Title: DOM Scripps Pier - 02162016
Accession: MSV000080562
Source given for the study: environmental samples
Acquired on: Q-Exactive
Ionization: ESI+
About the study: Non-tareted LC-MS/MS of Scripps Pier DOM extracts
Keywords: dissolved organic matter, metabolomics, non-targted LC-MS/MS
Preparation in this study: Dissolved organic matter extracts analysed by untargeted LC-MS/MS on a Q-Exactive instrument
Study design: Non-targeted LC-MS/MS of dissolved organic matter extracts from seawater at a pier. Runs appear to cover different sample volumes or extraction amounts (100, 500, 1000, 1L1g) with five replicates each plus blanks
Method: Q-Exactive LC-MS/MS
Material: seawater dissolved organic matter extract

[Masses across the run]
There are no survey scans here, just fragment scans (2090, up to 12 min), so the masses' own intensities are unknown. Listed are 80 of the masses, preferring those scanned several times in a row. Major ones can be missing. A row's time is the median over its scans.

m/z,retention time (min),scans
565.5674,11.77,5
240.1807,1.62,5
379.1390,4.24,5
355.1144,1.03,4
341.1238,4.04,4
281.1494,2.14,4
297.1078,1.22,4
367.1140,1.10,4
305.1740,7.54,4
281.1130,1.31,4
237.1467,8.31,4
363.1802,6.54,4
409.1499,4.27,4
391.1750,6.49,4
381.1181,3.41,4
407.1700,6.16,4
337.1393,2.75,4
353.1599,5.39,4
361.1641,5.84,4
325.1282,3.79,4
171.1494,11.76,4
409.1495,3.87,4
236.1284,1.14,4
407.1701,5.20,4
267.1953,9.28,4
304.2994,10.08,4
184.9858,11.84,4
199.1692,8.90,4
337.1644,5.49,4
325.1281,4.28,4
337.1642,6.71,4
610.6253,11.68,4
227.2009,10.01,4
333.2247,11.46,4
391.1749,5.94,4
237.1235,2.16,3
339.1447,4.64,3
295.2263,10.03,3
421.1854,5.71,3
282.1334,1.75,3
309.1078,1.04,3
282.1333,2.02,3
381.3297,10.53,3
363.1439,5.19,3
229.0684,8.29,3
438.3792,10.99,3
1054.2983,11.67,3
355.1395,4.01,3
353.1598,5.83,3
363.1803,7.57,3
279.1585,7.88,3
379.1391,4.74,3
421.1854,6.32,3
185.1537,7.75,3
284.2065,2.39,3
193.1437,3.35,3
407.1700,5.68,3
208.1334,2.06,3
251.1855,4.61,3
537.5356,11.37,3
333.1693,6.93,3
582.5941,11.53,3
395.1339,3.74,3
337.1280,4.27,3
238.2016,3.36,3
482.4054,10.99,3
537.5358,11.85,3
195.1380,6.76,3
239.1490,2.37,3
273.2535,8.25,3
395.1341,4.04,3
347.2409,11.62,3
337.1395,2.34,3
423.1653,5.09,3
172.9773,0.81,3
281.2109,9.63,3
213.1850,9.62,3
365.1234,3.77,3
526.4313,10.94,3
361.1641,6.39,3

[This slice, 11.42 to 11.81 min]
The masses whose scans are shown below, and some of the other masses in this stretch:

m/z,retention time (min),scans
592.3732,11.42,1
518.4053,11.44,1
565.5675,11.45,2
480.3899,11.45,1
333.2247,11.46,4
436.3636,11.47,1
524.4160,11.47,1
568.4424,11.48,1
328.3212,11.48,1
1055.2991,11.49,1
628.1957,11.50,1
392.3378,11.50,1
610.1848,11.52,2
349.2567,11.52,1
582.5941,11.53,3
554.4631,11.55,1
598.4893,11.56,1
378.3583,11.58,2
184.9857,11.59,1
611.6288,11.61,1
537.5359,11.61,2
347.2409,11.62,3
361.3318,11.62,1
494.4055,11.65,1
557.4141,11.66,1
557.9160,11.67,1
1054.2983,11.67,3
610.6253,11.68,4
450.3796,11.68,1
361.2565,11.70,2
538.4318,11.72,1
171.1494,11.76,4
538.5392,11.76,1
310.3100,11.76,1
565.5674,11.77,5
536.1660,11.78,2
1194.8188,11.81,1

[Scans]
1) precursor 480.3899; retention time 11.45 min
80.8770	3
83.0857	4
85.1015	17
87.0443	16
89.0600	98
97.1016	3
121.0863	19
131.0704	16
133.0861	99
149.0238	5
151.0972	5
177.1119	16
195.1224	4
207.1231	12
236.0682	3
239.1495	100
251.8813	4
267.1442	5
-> Tentative composition C25H54NO7+.
Annotated peaks: 83.0857 = C6H11+ | 85.1015 = C6H13+ | 87.0443 = C4H7O2+ | 121.0863 = C5H13O3+ | 131.0704 = C6H11O3+ | 151.0972 = C6H15O4+ | 195.1224 = C8H19O5+ | 207.1231 = C9H19O5+ | 239.1495 = C10H23O6+ | 267.1442 = C11H23O7+

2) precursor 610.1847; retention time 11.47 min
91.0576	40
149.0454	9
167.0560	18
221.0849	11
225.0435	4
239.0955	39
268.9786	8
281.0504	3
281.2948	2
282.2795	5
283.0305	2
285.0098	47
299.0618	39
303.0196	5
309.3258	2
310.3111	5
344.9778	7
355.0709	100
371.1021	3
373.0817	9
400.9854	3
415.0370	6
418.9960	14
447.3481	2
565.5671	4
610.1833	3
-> Reads as siloxane background ion.

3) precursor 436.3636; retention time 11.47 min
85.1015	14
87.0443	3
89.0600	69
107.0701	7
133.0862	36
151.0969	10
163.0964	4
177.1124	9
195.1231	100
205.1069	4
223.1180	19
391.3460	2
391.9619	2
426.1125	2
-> Likely formula C23H46O6 ([M+NH4]+, ion C23H50NO6+).
Chance of each structure for C23H46O6 [M+NH4]+: CCCCCCCCCCCCCCOCCOCCOCCOCCOC=O (in silico) (0.14) | not listed (0.86)
Annotated peaks: 85.1015 = C6H13+ | 107.0701 = C4H11O3+ | 151.0969 = C6H15O4+ | 195.1231 = C8H19O5+ | 223.1180 = C9H19O6+

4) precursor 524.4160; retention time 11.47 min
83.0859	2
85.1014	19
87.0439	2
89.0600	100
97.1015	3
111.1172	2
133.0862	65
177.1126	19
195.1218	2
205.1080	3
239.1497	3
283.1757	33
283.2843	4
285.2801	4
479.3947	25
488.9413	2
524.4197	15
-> Likely formula C27H54O8 ([M+NH4]+, ion C27H58NO8+).
Annotated peaks: 85.1014 = C6H13+ | 283.1757 = C12H27O7+ | 285.2801 = C18H37O2+ | 479.3947 = C26H55O7+ loss of CH3NO | 524.4197 = C27H58NO8+ (precursor)

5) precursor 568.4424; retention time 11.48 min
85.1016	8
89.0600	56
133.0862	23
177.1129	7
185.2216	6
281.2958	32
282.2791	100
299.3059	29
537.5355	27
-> Tentative composition C29H62NO9+.
Annotated peaks: 85.1016 = C6H13+ | 89.0600 = C4H9O2+ | 133.0862 = C6H13O3+ | 177.1129 = C8H17O4+ | 282.2791 = C18H36NO+

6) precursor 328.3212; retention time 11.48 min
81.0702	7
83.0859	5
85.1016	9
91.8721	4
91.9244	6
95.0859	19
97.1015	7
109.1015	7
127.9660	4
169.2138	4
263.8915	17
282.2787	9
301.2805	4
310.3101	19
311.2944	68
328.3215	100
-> [M+H]+ of C20H41NO2; probably NAE 18:0, CCCCCCCCCCCCCCCCCC(=O)NCCO or a near isomer. Class: Organonitrogen compounds.
Annotated peaks: 81.0702 = C6H9+ | 83.0859 = C6H11+ | 85.1016 = C6H13+ | 95.0859 = C7H11+ | 97.1015 = C7H13+ | 109.1015 = C8H13+ | 282.2787 = C18H36NO+ loss of C2H6O | 310.3101 = C20H40NO+ loss of H2O | 311.2944 = C20H39O2+ loss of NH3 | 328.3215 = C20H42NO2+ (precursor)

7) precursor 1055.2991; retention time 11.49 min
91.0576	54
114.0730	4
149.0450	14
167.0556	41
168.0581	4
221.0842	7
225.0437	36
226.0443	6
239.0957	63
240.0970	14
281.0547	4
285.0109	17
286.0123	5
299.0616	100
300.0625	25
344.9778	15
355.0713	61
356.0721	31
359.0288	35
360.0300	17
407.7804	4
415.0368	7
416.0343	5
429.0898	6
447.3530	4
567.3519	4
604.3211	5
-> Reads as siloxane background ion.

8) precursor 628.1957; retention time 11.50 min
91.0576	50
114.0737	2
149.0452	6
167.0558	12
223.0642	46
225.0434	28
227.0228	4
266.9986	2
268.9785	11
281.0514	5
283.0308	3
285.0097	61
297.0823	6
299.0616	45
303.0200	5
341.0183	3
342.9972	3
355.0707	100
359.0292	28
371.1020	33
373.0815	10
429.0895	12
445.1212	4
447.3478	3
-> Reads as siloxane background ion.

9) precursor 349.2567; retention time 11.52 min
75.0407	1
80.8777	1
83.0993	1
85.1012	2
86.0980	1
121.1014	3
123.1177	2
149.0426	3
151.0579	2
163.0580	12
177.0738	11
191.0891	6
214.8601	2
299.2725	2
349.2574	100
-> By mass alone: 123.1177 C9H15+, 121.1014 C9H13+, 85.1012 C6H13+.

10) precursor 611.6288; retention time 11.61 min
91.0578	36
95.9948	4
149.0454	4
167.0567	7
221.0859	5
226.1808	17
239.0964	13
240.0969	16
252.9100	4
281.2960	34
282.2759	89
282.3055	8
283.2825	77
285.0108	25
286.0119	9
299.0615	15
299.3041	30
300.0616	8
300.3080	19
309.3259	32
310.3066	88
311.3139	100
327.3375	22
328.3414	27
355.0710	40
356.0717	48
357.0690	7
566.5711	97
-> Losses from the precursor: C2H7N to 566.5711. By mass alone: 167.0567 C6H7N4O2+.

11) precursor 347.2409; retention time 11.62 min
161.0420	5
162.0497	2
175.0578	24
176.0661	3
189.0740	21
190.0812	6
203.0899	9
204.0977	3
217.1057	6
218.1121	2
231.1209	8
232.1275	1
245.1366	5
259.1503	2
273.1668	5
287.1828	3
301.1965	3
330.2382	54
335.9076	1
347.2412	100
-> Tentative formulas, best first: C22H35OS+ 0.89. Assuming C22H35OS+: assigned product ions: 287.1828 C19H27S+, 273.1668 C18H25S+, 245.1366 C16H21S+, 231.1209 C15H19S+, 217.1057 C14H17S+, 203.0899 C13H15S+, 189.0740 C12H13S+, 175.0578 C11H11S+, 161.0420 C10H9S+.

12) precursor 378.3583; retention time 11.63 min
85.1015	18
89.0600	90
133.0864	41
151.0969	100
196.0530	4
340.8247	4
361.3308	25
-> [M+NH4]+ of C21H44O4; a weak lead is 2-[2-(2-pentadecoxyethoxy)ethoxy]ethanol, CCCCCCCCCCCCCCCOCCOCCOCCO or something close to it.
Annotated peaks: 85.1015 = C6H13+ | 151.0969 = C6H15O4+ | 361.3308 = C21H45O4+ loss of NH3

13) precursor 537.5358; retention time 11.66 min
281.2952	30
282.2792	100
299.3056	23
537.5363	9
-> [M+H]+ of C34H68N2O2; probably N-[2-(hexadecanoylamino)ethyl]hexadecanamide, CCCCCCCCCCCCCCCC(=O)NCCNC(=O)CCCCCCCCCCCCCCC or a near isomer.
Annotated peaks: 281.2952 = C18H37N2+ | 282.2792 = C18H36NO+ | 299.3056 = C18H39N2O+ | 537.5363 = C34H69N2O2+ (precursor)

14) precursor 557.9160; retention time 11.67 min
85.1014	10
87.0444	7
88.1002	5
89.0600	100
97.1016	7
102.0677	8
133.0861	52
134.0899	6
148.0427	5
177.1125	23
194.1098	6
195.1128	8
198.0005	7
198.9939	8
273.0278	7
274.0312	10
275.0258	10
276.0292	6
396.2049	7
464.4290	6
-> By mass alone: 133.0861 C6H13O3+, 97.1016 C7H13+, 89.0600 C4H9O2+, 87.0444 C4H7O2+, 85.1014 C6H13+. Commonly read as 133.0861 (polyethylene glycol unit), 89.0600 (polyethylene glycol unit), though other structures fit.

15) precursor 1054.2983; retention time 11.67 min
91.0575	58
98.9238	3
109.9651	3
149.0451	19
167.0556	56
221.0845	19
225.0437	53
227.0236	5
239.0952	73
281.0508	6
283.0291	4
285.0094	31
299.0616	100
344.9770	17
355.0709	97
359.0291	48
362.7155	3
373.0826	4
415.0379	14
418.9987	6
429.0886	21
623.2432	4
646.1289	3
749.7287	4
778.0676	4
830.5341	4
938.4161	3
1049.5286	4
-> Reads as siloxane background ion.

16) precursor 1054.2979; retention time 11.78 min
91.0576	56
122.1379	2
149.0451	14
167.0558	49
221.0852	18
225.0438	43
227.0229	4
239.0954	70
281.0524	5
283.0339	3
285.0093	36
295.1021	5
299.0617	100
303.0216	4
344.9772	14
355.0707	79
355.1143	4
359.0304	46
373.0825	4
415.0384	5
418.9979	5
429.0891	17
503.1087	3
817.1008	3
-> Reads as siloxane background ion.

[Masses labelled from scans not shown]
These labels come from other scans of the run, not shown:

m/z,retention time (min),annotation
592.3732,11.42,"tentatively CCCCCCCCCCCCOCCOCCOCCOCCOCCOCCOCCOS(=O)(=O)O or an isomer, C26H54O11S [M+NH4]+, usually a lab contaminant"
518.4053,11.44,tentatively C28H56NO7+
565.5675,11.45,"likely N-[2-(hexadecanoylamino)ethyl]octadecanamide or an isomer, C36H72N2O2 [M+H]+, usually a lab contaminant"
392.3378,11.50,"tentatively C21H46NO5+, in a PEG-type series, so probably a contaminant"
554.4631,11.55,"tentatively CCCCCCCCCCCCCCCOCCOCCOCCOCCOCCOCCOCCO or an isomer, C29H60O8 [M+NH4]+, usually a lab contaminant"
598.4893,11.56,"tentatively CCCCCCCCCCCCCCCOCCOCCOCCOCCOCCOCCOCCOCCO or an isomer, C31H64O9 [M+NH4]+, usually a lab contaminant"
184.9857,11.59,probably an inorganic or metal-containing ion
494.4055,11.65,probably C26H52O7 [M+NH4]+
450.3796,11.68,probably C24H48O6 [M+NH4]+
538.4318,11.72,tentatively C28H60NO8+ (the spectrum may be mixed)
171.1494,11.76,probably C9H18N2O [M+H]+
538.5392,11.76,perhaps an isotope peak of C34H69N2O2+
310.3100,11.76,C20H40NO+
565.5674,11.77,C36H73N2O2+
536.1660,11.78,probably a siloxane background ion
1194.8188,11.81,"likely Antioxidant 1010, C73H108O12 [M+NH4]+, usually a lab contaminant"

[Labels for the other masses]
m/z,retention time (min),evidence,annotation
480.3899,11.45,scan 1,"tentatively C25H54NO7+, in a PEG-type series, so probably a contaminant"
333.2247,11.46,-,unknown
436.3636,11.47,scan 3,"probably C23H46O6 [M+NH4]+, in a PEG-type series, so probably a contaminant"
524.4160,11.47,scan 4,"probably C27H54O8 [M+NH4]+, in a PEG-type series, so probably a contaminant"
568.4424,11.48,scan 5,"tentatively C29H62NO9+, in a PEG-type series, so probably a contaminant"
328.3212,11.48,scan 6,"likely NAE 18:0 or an isomer, C20H41NO2 [M+H]+"
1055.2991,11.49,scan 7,probably a siloxane background ion
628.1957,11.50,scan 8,probably a siloxane background ion
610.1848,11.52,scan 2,probably a siloxane background ion
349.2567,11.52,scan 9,unknown
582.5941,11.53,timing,"probably [M+NH4]+ of the molecule that gives 565.5675 (likely N-[2-(hexadecanoylamino)ethyl]octadecanamide or an isomer), usually a lab contaminant"
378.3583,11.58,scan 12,"tentatively 2-[2-(2-pentadecoxyethoxy)ethoxy]ethanol or an isomer, C21H44O4 [M+NH4]+, usually a lab contaminant"
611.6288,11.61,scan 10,unknown
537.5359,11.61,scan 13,"likely N-[2-(hexadecanoylamino)ethyl]hexadecanamide or an isomer, C34H68N2O2 [M+H]+, usually a lab contaminant"
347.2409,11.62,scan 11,unknown
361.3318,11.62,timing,"probably [M+H]+ of the molecule that gives 378.3583 (tentatively 2-[2-(2-pentadecoxyethoxy)ethoxy]ethanol or an isomer), usually a lab contaminant"
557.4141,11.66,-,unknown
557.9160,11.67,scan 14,unknown
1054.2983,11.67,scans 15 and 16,probably a siloxane background ion
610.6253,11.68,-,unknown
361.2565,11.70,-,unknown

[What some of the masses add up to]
- At 11.45 min, 2 masses probably come from one molecule, likely N-[2-(hexadecanoylamino)ethyl]octadecanamide or an isomer (C36H72N2O2), usually a lab contaminant: 565.5675 [M+H]+ and 582.5941 [M+NH4]+.
- At 11.58 min, 2 masses probably come from one molecule, tentatively 2-[2-(2-pentadecoxyethoxy)ethoxy]ethanol or an isomer (C21H44O4), usually a lab contaminant: 378.3583 [M+NH4]+ and 361.3318 [M+H]+.